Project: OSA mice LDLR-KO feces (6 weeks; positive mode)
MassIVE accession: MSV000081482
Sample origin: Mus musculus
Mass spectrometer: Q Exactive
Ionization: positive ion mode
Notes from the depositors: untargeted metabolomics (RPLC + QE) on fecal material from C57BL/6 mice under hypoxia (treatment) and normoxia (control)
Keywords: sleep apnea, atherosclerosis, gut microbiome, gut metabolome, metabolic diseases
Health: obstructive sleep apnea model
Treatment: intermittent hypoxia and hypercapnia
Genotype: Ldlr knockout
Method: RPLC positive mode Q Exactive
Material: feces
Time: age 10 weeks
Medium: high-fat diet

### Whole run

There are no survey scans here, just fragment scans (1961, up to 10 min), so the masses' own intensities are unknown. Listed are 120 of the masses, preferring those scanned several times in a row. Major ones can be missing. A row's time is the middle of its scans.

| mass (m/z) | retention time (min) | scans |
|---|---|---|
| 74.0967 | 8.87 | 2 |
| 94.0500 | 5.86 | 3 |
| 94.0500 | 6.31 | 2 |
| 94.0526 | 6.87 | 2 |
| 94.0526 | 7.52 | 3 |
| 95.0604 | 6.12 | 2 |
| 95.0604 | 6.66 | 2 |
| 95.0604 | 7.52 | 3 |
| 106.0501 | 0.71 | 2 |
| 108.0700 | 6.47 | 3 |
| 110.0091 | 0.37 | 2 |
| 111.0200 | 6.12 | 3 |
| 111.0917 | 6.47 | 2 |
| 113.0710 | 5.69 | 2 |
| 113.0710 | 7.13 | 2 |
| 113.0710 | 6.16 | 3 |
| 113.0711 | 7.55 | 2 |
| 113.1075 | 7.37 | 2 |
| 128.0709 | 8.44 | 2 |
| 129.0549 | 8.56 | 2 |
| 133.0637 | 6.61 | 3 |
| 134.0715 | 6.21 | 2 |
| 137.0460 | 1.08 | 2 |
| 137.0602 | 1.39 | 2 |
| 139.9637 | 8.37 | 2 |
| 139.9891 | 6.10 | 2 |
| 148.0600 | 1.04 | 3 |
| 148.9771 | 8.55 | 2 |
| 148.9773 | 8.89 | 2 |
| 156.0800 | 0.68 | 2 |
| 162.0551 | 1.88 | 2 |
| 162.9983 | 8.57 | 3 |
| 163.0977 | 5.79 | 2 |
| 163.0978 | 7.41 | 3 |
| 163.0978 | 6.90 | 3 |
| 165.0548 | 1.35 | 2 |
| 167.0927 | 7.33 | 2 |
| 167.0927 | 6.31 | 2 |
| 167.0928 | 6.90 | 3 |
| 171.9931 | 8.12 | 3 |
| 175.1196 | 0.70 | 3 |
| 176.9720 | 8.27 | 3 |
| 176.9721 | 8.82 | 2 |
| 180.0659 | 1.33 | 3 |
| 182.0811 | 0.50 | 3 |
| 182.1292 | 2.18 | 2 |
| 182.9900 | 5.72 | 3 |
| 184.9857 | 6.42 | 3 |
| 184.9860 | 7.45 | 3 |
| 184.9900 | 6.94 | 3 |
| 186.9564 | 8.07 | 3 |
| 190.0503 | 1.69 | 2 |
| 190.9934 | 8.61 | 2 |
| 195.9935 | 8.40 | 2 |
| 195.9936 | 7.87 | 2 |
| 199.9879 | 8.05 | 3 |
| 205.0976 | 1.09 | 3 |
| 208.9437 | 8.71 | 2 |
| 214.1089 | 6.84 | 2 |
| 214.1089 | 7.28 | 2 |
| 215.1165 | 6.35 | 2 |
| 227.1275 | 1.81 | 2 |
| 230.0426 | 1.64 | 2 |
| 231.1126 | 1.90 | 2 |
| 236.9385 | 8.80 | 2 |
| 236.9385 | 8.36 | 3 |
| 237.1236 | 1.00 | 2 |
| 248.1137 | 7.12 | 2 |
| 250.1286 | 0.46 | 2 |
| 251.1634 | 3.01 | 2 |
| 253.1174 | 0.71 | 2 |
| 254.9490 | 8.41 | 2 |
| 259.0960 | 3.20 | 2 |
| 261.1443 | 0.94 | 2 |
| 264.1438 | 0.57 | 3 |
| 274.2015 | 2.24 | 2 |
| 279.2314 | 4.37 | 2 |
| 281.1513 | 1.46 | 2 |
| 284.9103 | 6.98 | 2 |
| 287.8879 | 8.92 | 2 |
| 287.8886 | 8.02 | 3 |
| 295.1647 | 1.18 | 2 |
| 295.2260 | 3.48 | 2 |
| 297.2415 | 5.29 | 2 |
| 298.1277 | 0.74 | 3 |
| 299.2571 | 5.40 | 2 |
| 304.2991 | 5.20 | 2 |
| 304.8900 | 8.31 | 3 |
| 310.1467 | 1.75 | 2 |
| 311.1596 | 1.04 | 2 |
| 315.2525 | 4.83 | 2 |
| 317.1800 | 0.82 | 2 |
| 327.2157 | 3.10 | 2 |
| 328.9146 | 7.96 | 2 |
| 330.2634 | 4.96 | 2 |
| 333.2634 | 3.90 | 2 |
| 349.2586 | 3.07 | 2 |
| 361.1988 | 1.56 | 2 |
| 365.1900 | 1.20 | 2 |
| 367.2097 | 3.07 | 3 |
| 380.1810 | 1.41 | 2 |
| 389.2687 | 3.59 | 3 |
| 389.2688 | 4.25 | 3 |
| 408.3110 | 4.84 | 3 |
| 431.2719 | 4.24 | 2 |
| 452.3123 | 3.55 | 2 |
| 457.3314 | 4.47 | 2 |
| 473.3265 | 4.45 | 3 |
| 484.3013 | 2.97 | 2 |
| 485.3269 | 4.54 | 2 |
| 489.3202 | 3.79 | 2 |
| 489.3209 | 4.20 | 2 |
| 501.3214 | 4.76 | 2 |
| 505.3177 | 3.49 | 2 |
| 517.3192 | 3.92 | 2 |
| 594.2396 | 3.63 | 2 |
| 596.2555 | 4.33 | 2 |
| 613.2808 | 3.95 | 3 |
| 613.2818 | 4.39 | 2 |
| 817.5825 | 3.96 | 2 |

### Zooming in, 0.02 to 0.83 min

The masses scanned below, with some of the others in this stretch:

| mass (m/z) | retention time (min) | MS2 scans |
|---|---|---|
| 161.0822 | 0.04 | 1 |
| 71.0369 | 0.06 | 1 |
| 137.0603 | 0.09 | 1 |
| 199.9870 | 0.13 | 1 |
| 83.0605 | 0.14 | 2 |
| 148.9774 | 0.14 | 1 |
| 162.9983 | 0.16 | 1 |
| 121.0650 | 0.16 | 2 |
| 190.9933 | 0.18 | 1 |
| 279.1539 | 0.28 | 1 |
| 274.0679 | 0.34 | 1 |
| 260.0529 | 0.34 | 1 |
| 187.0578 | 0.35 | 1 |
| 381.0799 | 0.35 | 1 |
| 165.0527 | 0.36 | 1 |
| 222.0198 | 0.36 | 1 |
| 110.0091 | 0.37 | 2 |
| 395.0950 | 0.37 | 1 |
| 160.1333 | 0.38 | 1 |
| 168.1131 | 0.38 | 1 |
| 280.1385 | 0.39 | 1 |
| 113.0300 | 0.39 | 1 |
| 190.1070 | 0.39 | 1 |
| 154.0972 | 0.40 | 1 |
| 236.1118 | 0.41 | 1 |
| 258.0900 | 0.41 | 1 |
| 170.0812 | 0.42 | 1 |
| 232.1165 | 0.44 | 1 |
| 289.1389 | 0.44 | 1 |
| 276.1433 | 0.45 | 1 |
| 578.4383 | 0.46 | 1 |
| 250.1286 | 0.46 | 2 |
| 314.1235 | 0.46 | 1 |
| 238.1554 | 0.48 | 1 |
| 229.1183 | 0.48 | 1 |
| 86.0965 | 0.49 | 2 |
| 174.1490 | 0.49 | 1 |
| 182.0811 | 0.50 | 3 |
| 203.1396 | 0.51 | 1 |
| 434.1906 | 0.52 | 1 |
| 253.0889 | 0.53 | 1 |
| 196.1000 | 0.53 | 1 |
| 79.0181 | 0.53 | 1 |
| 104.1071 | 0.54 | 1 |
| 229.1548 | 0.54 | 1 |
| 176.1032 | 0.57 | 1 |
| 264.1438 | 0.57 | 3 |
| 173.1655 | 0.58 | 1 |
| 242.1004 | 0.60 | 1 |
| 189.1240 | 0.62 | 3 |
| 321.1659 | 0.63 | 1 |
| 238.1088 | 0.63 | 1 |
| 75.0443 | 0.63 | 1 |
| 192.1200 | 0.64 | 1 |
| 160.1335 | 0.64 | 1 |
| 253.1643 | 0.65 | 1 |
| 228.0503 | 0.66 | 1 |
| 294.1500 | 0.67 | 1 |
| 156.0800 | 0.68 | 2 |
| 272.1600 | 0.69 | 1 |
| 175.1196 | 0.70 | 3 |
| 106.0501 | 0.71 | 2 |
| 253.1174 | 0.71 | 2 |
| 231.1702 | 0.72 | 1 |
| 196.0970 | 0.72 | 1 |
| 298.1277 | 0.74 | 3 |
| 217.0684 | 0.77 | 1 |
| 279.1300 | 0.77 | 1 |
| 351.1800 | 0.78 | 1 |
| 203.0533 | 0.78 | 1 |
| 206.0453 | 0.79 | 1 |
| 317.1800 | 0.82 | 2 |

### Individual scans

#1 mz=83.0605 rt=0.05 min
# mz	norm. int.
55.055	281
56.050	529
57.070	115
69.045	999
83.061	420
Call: Ion C4H7N2+, likely [M+H]+ of C4H6N2; structure open. Confidence 0.92.
Fragment ions: 83.061: C4H7N2+ (precursor) | 69.045: C3H5N2+ | 56.050: C3H6N+

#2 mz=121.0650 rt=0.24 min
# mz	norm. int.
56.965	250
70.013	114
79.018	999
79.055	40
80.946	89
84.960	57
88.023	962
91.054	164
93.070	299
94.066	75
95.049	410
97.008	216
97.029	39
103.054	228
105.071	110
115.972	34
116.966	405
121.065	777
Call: The ion is C8H9O+. Confidence 0.98.
Fragment ions: 121.065: C8H9O+ (precursor) | 103.054: C8H7+ | 95.049: C6H7O+ | 93.070: C7H9+ | 91.054: C7H7+ | 79.055: C6H7+ | 79.018: C5H3O+

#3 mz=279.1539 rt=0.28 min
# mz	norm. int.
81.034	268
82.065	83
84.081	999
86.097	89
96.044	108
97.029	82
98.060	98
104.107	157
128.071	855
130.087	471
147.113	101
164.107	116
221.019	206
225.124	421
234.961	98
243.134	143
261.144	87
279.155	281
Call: Ion C11H23N2O6+, likely [M+H]+ of C11H22N2O6; structure open. Confidence 0.98.
Structure candidates for C11H22N2O6 [M+H]+, most likely first: 40% NC(CCCCNCC(=O)C(O)C(O)CO)C(=O)O | 23% NC(CCCCNCC1(O)OCC(O)C1O)C(=O)O | 37% other
Fragment ions: 279.155: C11H23N2O6+ (precursor) | 261.144: C11H21N2O5+ | 243.134: C11H19N2O4+ | 225.124: C11H17N2O3+ | 164.107: C10H14NO+ | 147.113: C6H15N2O2+ | 130.087: C6H12NO2+ | 128.071: C6H10NO2+ | 104.107: C5H14NO+ | 98.060: C5H8NO+ | 97.029: C5H5O2+ | 96.044: C5H6NO+ | 86.097: C5H12N+ | 84.081: C5H10N+ | 82.065: C5H8N+ | 81.034: C5H5O+

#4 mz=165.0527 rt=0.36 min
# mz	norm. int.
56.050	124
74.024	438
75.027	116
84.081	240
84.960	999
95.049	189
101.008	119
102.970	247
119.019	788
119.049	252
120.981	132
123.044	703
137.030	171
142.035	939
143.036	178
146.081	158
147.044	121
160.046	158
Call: Low-mass fragments fit 74.024 C2H4NO2+, 56.050 C3H6N+.

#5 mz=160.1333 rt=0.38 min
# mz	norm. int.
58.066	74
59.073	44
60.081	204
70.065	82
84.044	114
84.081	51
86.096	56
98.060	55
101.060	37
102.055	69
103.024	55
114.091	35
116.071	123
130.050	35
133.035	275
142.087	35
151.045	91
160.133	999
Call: The ion is C8H18NO2+. Confidence 1.00.
Fragment ions: 160.133: C8H18NO2+ (precursor) | 116.071: C5H10NO2+ | 114.091: C6H12NO+ | 102.055: C4H8NO2+ | 101.060: C5H9O2+ | 98.060: C5H8NO+ | 86.096: C5H12N+ | 84.081: C5H10N+ | 84.044: C4H6NO+ | 70.065: C4H8N+ | 60.081: C3H10N+ | 58.066: C3H8N+

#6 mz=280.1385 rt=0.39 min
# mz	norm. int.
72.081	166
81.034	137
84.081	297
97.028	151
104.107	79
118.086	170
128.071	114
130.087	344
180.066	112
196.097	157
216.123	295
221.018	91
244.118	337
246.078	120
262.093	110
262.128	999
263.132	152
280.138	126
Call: Ion C11H22NO7+, likely [M+H]+ of C11H21NO7; structure open. Confidence 0.98.
Structure candidates for C11H21NO7 [M+H]+, most likely first: 14% CC(C)C(NCC(=O)C(O)C(O)C(O)CO)C(=O)O | 11% N-(1-Deoxy-1-fructosyl)valine, CC(C)C(NCC1(O)OC(CO)C(O)C1O)C(=O)O | 9% N-(1-deoxy-fructopyranos-1-yl)-valine betaine, CC(C)C(NCC1(O)OCC(O)C(O)C1O)C(=O)O | 66% other
Fragment ions: 280.138: C11H22NO7+ (precursor) | 262.128: C11H20NO6+ | 244.118: C11H18NO5+ | 216.123: C10H18NO4+ | 196.097: C10H14NO3+ | 180.066: C9H10NO3+ | 130.087: C6H12NO2+ | 128.071: C6H10NO2+ | 118.086: C5H12NO2+ | 104.107: C5H14NO+ | 97.028: C5H5O2+ | 84.081: C5H10N+ | 81.034: C5H5O+ | 72.081: C4H10N+

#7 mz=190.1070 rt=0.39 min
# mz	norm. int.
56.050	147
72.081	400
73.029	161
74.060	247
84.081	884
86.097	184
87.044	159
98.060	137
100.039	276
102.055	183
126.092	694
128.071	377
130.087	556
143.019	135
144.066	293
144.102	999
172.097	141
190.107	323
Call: The ion is C8H16NO4+. Confidence 1.00.
Fragment ions: 190.107: C8H16NO4+ (precursor) | 172.097: C8H14NO3+ | 144.102: C7H14NO2+ | 144.066: C6H10NO3+ | 130.087: C6H12NO2+ | 128.071: C6H10NO2+ | 126.092: C7H12NO+ | 102.055: C4H8NO2+ | 100.039: C4H6NO2+ | 98.060: C5H8NO+ | 87.044: C4H7O2+ | 86.097: C5H12N+ | 84.081: C5H10N+ | 74.060: C3H8NO+ | 73.029: C3H5O2+ | 72.081: C4H10N+ | 56.050: C3H6N+

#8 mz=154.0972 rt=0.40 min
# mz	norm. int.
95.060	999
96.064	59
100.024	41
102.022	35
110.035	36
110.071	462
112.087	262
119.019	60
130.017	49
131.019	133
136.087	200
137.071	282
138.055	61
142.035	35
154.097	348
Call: [M+H]+ of C7H11N3O. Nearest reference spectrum N-Acetylhistamine, CC(=O)NCCc1c[nH]cn1; the fit is partial, so an isomer is as likely.
Fragment ions: 154.097: C7H12N3O+ (precursor) | 137.071: C7H9N2O+ | 136.087: C7H10N3+ | 112.087: C5H10N3+ | 95.060: C5H7N2+

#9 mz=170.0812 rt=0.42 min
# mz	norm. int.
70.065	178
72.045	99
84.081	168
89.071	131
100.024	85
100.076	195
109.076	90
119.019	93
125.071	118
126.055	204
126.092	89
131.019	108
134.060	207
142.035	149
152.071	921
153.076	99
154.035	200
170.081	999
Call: Ion C8H12NO3+, likely [M+H]+ of C8H11NO3; structure open. Confidence 0.90.
Structure candidates for C8H11NO3 [M+H]+, most likely first: 10% pyridoxine, Cc1ncc(CO)c(CO)c1O | 90% other
Fragment ions: 170.081: C8H12NO3+ (precursor) | 152.071: C8H10NO2+ | 134.060: C8H8NO+ | 126.092: C7H12NO+ | 126.055: C6H8NO2+ | 100.076: C5H10NO+ | 84.081: C5H10N+ | 72.045: C3H6NO+ | 70.065: C4H8N+

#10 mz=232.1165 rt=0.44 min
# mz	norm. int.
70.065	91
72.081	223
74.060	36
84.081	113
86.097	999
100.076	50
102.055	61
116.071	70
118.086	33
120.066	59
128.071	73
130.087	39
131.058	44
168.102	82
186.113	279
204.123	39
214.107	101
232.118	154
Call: Ion C10H18NO5+, likely [M+H]+ of C10H17NO5; structure open. A better scan would help confirm this. Confidence 0.74.
Fragment ions: 232.118: C10H18NO5+ (precursor) | 214.107: C10H16NO4+ | 186.113: C9H16NO3+ | 168.102: C9H14NO2+ | 128.071: C6H10NO2+ | 120.066: C4H10NO3+ | 116.071: C5H10NO2+ | 102.055: C4H8NO2+ | 100.076: C5H10NO+ | 86.097: C5H12N+ | 84.081: C5H10N+ | 72.081: C4H10N+ | 70.065: C4H8N+

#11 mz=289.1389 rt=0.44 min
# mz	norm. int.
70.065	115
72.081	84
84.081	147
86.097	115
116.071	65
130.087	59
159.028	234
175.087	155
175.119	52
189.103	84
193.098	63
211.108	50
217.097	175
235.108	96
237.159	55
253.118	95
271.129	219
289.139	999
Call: Ion C12H21N2O6+, likely [M+H]+ of C12H20N2O6; structure open. Confidence 0.97.
Structure candidates for C12H20N2O6 [M+H]+, most likely first: 9% 4-[6-(2,3,4-trihydroxybutyl)pyrazin-2-yl]butane-1,2,3-triol, OCC(O)C(O)Cc1cncc(CC(O)C(O)CO)n1 | 8% 4-[5-(2,3,4-trihydroxybutyl)pyrazin-2-yl]butane-1,2,3-triol, OCC(O)C(O)Cc1cnc(CC(O)C(O)CO)cn1 (in silico) | 4% 1-[5-(3,4-dihydroxybutyl)pyrazin-2-yl]butane-1,2,3,4-tetrol, OCC(O)CCc1cnc(C(O)C(O)C(O)CO)cn1 | 79% other
Fragment ions: 289.139: C12H21N2O6+ (precursor) | 271.129: C12H19N2O5+ | 253.118: C12H17N2O4+ | 235.108: C12H15N2O3+ | 217.097: C12H13N2O2+ | 211.108: C10H15N2O3+ | 193.098: C10H13N2O2+ | 189.103: C11H13N2O+ | 175.087: C10H11N2O+ | 159.028: C6H7O5+ | 130.087: C6H12NO2+ | 116.071: C5H10NO2+ | 86.097: C5H12N+ | 84.081: C5H10N+ | 72.081: C4H10N+ | 70.065: C4H8N+

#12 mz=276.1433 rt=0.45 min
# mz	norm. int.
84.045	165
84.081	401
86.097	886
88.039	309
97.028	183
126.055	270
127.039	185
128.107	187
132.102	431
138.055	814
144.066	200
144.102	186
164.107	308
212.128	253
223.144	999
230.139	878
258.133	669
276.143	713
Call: The ion is C12H22NO6+. Confidence 1.00.
Structure candidates for C12H23NO7 [M+H-H2O]+, most likely first: 24% CC(C)CC(NC(C=O)C(O)C(O)C(O)CO)C(=O)O | 6% CC(C)CC(NCC(=O)C(O)C(O)C(O)CO)C(=O)O | 70% other
Fragment ions: 276.143: C12H22NO6+ (precursor) | 258.133: C12H20NO5+ | 230.139: C11H20NO4+ | 212.128: C11H18NO3+ | 164.107: C10H14NO+ | 144.102: C7H14NO2+ | 144.066: C6H10NO3+ | 138.055: C7H8NO2+ | 132.102: C6H14NO2+ | 128.107: C7H14NO+ | 127.039: C6H7O3+ | 126.055: C6H8NO2+ | 97.028: C5H5O2+ | 88.039: C3H6NO2+ | 86.097: C5H12N+ | 84.081: C5H10N+ | 84.045: C4H6NO+

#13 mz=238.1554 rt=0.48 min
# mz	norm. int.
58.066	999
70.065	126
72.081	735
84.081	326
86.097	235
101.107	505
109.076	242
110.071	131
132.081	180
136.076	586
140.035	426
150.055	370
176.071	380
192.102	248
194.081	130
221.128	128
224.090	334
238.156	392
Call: Ion C12H20N3O2+, likely [M+H]+ of C12H19N3O2; structure open. Confidence 0.87.
Fragment ions: 238.156: C12H20N3O2+ (precursor) | 221.128: C12H17N2O2+ | 192.102: C11H14NO2+ | 150.055: C8H8NO2+ | 136.076: C8H10NO+ | 132.081: C9H10N+ | 110.071: C5H8N3+ | 109.076: C6H9N2+ | 101.107: C5H13N2+ | 86.097: C5H12N+ | 84.081: C5H10N+ | 72.081: C4H10N+ | 70.065: C4H8N+ | 58.066: C3H8N+

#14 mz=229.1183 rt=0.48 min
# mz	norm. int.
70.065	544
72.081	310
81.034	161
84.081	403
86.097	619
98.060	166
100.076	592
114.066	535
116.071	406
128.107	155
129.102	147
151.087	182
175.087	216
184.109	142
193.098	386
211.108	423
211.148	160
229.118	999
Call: Ion C10H17N2O4+, likely [M+H]+ of C10H16N2O4; structure open. Confidence 0.95.
Structure candidates for C10H16N2O4 [M+H]+, most likely first: 7% Hydroxyprolyl-Proline, O=C(O)C1CCCN1C(=O)C1CC(O)CN1 | 6% 5-oxo-5-[(2-oxopiperidin-3-yl)amino]pentanoic acid, O=C(O)CCCC(=O)NC1CCCNC1=O | 87% other
Fragment ions: 229.118: C10H17N2O4+ (precursor) | 211.108: C10H15N2O3+ | 193.098: C10H13N2O2+ | 175.087: C10H11N2O+ | 151.087: C8H11N2O+ | 129.102: C6H13N2O+ | 128.107: C7H14NO+ | 116.071: C5H10NO2+ | 100.076: C5H10NO+ | 98.060: C5H8NO+ | 86.097: C5H12N+ | 84.081: C5H10N+ | 81.034: C5H5O+ | 72.081: C4H10N+ | 70.065: C4H8N+

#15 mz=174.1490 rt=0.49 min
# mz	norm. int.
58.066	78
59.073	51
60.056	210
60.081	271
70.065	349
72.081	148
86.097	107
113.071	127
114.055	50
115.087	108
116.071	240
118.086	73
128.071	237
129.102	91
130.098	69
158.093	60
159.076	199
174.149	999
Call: The ion is C9H20NO2+. Confidence 0.95.
Fragment ions: 174.149: C9H20NO2+ (precursor) | 118.086: C5H12NO2+ | 116.071: C5H10NO2+ | 86.097: C5H12N+ | 72.081: C4H10N+ | 70.065: C4H8N+ | 60.081: C3H10N+ | 58.066: C3H8N+

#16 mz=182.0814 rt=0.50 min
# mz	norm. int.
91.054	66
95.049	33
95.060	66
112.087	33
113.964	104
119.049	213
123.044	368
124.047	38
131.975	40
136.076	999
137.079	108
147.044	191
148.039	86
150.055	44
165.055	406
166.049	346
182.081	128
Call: Formula C9H11NO3, ion [M+H]+. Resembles Tyrosine (NC(Cc1ccc(O)cc1)C(=O)O) but not peak for peak; possibly an isomer.
Fragment ions: 182.081: C9H12NO3+ (precursor) | 165.055: C9H9O3+ | 147.044: C9H7O2+ | 136.076: C8H10NO+ | 123.044: C7H7O2+ | 119.049: C8H7O+ | 95.049: C6H7O+ | 91.054: C7H7+

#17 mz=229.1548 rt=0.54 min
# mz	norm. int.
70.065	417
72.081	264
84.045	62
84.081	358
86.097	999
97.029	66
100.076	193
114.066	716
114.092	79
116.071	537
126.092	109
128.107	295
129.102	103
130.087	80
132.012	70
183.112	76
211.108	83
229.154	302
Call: Ion C11H21N2O3+, likely [M+H]+ of C11H20N2O3; structure open. Confidence 0.97.
Structure candidates for C11H20N2O3 [M+H]+, most likely first: 6% Leucylproline, CC(C)CC(N)C(=O)N1CCCC1C(=O)O | 4% H-Ile-Pro-OH, CCC(C)C(N)C(=O)N1CCCC1C(=O)O | 90% other
Fragment ions: 229.154: C11H21N2O3+ (precursor) | 183.112: C9H15N2O2+ | 130.087: C6H12NO2+ | 129.102: C6H13N2O+ | 128.107: C7H14NO+ | 126.092: C7H12NO+ | 116.071: C5H10NO2+ | 114.092: C6H12NO+ | 100.076: C5H10NO+ | 97.029: C5H5O2+ | 86.097: C5H12N+ | 84.081: C5H10N+ | 84.045: C4H6NO+ | 72.081: C4H10N+ | 70.065: C4H8N+

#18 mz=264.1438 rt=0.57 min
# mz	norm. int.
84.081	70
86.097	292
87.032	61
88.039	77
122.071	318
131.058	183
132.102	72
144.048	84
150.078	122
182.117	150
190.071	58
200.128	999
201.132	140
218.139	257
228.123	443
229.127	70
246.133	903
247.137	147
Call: Ion C11H22NO6+, likely [M+H]+ of C11H21NO6; structure open. Confidence 0.99. Class: Carboxylic acids and derivatives.
Structure candidates for C11H21NO6 [M+H]+, most likely first: 19% CC(C)CC(NCC(=O)C(O)C(O)CO)C(=O)O | 6% CC(C)CC(NCC1(O)OCC(O)C1O)C(=O)O (in silico) | 75% other
Fragment ions: 246.133: C11H20NO5+ | 228.123: C11H18NO4+ | 218.139: C10H20NO4+ | 200.128: C10H18NO3+ | 190.071: C7H12NO5+ | 182.117: C10H16NO2+ | 132.102: C6H14NO2+ | 88.039: C3H6NO2+ | 86.097: C5H12N+ | 84.081: C5H10N+

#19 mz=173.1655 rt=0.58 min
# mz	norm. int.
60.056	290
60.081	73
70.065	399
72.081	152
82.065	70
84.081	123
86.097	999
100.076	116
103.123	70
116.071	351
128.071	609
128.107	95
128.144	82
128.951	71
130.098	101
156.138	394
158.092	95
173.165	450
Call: Ion C9H21N2O+, likely [M+H]+ of C9H20N2O; structure open. Confidence 0.96. Class: Carboximidic acids and derivatives.
Fragment ions: 173.165: C9H21N2O+ (precursor) | 156.138: C9H18NO+ | 128.144: C8H18N+ | 128.107: C7H14NO+ | 103.123: C5H15N2+ | 100.076: C5H10NO+ | 86.097: C5H12N+ | 84.081: C5H10N+ | 82.065: C5H8N+ | 72.081: C4H10N+ | 70.065: C4H8N+ | 60.081: C3H10N+

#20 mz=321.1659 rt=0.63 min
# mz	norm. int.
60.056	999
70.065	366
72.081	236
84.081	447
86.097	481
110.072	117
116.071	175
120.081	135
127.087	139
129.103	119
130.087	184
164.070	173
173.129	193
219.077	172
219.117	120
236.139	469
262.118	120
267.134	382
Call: Ranked ion formulas (unconfirmed): C14H29N2O2S2+ 0.23. Mass differences fit 3 H2O to 267.134. Low-mass fragments fit 120.081 C8H10N+, 116.071 C5H10NO2+, 86.097 C5H12N+, 84.081 C5H10N+, 72.081 C4H10N+, 70.065 C4H8N+.

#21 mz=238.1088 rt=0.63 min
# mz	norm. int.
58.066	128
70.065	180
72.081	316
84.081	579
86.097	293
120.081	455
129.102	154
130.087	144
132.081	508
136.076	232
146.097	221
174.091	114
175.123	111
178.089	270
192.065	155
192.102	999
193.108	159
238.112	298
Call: Ion C12H16NO4+, likely [M+H]+ of C12H15NO4; structure open. Confidence 0.97.
Fragment ions: 192.102: C11H14NO2+ | 192.065: C10H10NO3+ | 174.091: C11H12NO+ | 146.097: C10H12N+ | 136.076: C8H10NO+ | 132.081: C9H10N+ | 130.087: C6H12NO2+ | 120.081: C8H10N+ | 86.097: C5H12N+ | 84.081: C5H10N+ | 72.081: C4H10N+ | 70.065: C4H8N+ | 58.066: C3H8N+

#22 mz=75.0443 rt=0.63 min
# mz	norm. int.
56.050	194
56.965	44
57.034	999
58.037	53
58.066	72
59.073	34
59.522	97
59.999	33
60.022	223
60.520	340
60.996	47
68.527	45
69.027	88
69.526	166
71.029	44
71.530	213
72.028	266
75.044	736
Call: Ion C3H7O2+, likely [M+H]+ of C3H6O2; structure open. Confidence 0.95.
Structure candidates for C3H6O2 [M+H]+, most likely first: 24% Hydroxyacetone, CC(=O)CO | 10% propionate, CCC(=O)O | 7% Reuterin, O=CCCO | 4% oxido(propylidene)oxidanium, CCC=[O+][O-] | 55% other
Fragment ions: 75.044: C3H7O2+ (precursor) | 57.034: C3H5O+

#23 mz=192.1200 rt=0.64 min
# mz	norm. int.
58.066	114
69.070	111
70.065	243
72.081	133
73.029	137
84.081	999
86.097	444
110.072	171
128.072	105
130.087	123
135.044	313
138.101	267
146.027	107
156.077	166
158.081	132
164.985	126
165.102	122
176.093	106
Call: No confident match or formula.

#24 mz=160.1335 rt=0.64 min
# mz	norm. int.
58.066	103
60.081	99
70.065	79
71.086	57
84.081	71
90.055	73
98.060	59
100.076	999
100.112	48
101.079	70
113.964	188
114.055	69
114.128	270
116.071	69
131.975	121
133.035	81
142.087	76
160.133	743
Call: The ion is C8H18NO2+. Confidence 1.00.
Fragment ions: 160.133: C8H18NO2+ (precursor) | 116.071: C5H10NO2+ | 114.128: C7H16N+ | 100.112: C6H14N+ | 100.076: C5H10NO+ | 98.060: C5H8NO+ | 90.055: C3H8NO2+ | 84.081: C5H10N+ | 71.086: C5H11+ | 70.065: C4H8N+ | 60.081: C3H10N+ | 58.066: C3H8N+

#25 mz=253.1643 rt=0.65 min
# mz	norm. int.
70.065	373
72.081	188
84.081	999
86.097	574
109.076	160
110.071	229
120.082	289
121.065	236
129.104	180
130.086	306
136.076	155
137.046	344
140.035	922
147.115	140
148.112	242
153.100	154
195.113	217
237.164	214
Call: Tentative composition C12H21N4O2+. The call may need more than this one scan. Confidence 0.58.
Fragment ions: 195.113: C10H15N2O2+ | 148.112: C10H14N+ | 137.046: C5H5N4O+ | 136.076: C8H10NO+ | 130.086: C6H12NO2+ | 121.065: C8H9O+ | 110.071: C5H8N3+ | 109.076: C6H9N2+ | 86.097: C5H12N+ | 84.081: C5H10N+ | 72.081: C4H10N+ | 70.065: C4H8N+

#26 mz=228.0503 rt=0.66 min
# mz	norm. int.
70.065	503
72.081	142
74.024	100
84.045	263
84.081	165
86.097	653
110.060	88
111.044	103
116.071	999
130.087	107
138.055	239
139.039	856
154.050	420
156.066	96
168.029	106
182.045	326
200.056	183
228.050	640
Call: The ion is C9H10NO6+. Confidence 0.92.
Fragment ions: 228.050: C9H10NO6+ (precursor) | 200.056: C8H10NO5+ | 182.045: C8H8NO4+ | 168.029: C7H6NO4+ | 156.066: C7H10NO3+ | 154.050: C7H8NO3+ | 139.039: C7H7O3+ | 138.055: C7H8NO2+ | 111.044: C6H7O2+ | 110.060: C6H8NO+ | 84.045: C4H6NO+ | 74.024: C2H4NO2+

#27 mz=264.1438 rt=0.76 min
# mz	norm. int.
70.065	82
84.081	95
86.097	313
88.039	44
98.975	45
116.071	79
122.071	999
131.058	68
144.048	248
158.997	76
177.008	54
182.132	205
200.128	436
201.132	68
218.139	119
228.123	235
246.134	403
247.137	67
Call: Tentative composition C11H22NO6+. Confidence 0.89.
Fragment ions: 246.134: C11H20NO5+ | 228.123: C11H18NO4+ | 218.139: C10H20NO4+ | 200.128: C10H18NO3+ | 122.071: C8H10O+• | 116.071: C5H10NO2+ | 88.039: C3H6NO2+ | 86.097: C5H12N+ | 84.081: C5H10N+ | 70.065: C4H8N+

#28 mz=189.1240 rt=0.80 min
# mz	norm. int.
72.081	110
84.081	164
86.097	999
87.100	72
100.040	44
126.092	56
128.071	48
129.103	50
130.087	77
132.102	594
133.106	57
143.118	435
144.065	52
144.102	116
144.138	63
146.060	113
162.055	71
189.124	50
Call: The ion is C8H17N2O3+. Confidence 1.00. Class: Carboxylic acids and derivatives.
Fragment ions: 189.124: C8H17N2O3+ (precursor) | 144.102: C7H14NO2+ | 144.065: C6H10NO3+ | 143.118: C7H15N2O+ | 132.102: C6H14NO2+ | 130.087: C6H12NO2+ | 129.103: C6H13N2O+ | 128.071: C6H10NO2+ | 126.092: C7H12NO+ | 100.040: C4H6NO2+ | 86.097: C5H12N+ | 84.081: C5H10N+ | 72.081: C4H10N+

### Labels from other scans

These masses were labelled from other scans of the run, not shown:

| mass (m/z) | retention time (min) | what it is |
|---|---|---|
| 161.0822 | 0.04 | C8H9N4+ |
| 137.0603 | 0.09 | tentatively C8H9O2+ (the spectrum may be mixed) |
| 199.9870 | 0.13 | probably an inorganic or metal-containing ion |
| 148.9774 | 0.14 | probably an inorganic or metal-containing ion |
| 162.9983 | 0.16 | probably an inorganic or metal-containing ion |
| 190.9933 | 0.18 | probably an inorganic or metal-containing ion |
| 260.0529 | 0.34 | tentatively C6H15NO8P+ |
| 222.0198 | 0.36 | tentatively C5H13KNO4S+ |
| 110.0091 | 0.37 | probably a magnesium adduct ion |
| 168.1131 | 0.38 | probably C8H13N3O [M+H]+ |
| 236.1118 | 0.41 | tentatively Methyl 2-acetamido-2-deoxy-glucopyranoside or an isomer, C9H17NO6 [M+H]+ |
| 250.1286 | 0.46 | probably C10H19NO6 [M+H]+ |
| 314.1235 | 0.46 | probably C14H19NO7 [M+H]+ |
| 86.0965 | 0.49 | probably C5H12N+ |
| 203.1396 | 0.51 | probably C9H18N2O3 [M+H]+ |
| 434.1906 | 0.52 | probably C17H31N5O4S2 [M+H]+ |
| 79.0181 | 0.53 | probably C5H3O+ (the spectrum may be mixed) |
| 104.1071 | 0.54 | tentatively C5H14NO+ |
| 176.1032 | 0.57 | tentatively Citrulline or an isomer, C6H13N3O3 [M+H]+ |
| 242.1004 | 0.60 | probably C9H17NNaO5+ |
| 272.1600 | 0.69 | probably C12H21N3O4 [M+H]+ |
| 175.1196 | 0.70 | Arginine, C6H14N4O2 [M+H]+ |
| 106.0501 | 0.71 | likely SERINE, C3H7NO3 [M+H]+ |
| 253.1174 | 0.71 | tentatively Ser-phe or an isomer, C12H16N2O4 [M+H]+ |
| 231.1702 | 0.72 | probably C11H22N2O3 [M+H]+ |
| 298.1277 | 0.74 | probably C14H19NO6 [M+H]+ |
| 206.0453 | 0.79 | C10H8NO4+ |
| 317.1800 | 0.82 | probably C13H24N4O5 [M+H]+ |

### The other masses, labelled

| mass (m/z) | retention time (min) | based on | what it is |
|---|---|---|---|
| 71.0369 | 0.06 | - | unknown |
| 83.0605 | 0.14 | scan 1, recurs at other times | probably C4H6N2 [M+H]+ (perhaps background, or a peak's tail) |
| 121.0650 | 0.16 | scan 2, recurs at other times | C8H9O+ (perhaps background, or a peak's tail) |
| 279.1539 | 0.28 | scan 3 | probably C11H22N2O6 [M+H]+ |
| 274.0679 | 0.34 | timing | probably [M+K]+ of the molecule that gives 236.1118 (tentatively Methyl 2-acetamido-2-deoxy-glucopyranoside or an isomer) |
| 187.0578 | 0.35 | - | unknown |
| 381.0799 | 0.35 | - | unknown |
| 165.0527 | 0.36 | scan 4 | unknown |
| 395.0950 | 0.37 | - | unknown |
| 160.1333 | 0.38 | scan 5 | C8H18NO2+ |
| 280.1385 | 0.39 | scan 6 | probably C11H21NO7 [M+H]+ |
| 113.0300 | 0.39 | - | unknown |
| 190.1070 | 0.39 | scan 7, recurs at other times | C8H16NO4+ (perhaps background, or a peak's tail) |
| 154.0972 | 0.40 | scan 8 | tentatively N-Acetylhistamine or an isomer, C7H11N3O [M+H]+ |
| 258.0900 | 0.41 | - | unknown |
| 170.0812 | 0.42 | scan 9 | probably C8H11NO3 [M+H]+ |
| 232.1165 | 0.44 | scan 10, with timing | probably [M+H-H2O]+ of the molecule that gives 250.1286 (C10H19NO6) |
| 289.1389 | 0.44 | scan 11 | probably C12H20N2O6 [M+H]+ |
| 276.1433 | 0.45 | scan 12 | C12H22NO6+ |
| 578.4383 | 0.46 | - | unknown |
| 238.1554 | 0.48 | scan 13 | probably C12H19N3O2 [M+H]+ |
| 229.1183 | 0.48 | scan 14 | probably C10H16N2O4 [M+H]+ |
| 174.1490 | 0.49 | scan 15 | C9H20NO2+ |
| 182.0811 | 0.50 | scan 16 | tentatively Tyrosine or an isomer, C9H11NO3 [M+H]+ |
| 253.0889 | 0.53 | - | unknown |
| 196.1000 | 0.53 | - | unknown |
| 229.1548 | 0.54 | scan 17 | probably C11H20N2O3 [M+H]+ |
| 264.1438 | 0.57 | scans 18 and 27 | probably C11H21NO6 [M+H]+ |
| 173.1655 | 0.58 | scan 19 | probably C9H20N2O [M+H]+ |
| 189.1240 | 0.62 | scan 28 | C8H17N2O3+ |
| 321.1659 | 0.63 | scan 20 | unknown |
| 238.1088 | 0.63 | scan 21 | probably C12H15NO4 [M+H]+ |
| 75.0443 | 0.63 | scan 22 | probably C3H6O2 [M+H]+ |
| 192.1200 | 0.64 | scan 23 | unknown |
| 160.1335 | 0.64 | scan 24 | C8H18NO2+ |
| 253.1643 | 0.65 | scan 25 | tentatively C12H21N4O2+ |
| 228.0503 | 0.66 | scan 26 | C9H10NO6+ |
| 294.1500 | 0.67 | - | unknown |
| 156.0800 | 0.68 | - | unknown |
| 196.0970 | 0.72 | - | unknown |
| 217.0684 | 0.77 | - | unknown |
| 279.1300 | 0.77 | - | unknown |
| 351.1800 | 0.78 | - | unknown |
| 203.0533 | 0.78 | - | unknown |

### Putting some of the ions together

- At 0.41 min, 2 masses probably come from one molecule, tentatively Methyl 2-acetamido-2-deoxy-glucopyranoside or an isomer (C9H17NO6): 236.1118 [M+H]+ and 274.0679 [M+K]+.
- At 0.46 min, 2 masses probably come from one molecule, C10H19NO6: 250.1286 [M+H]+ and 232.1165 [M+H-H2O]+.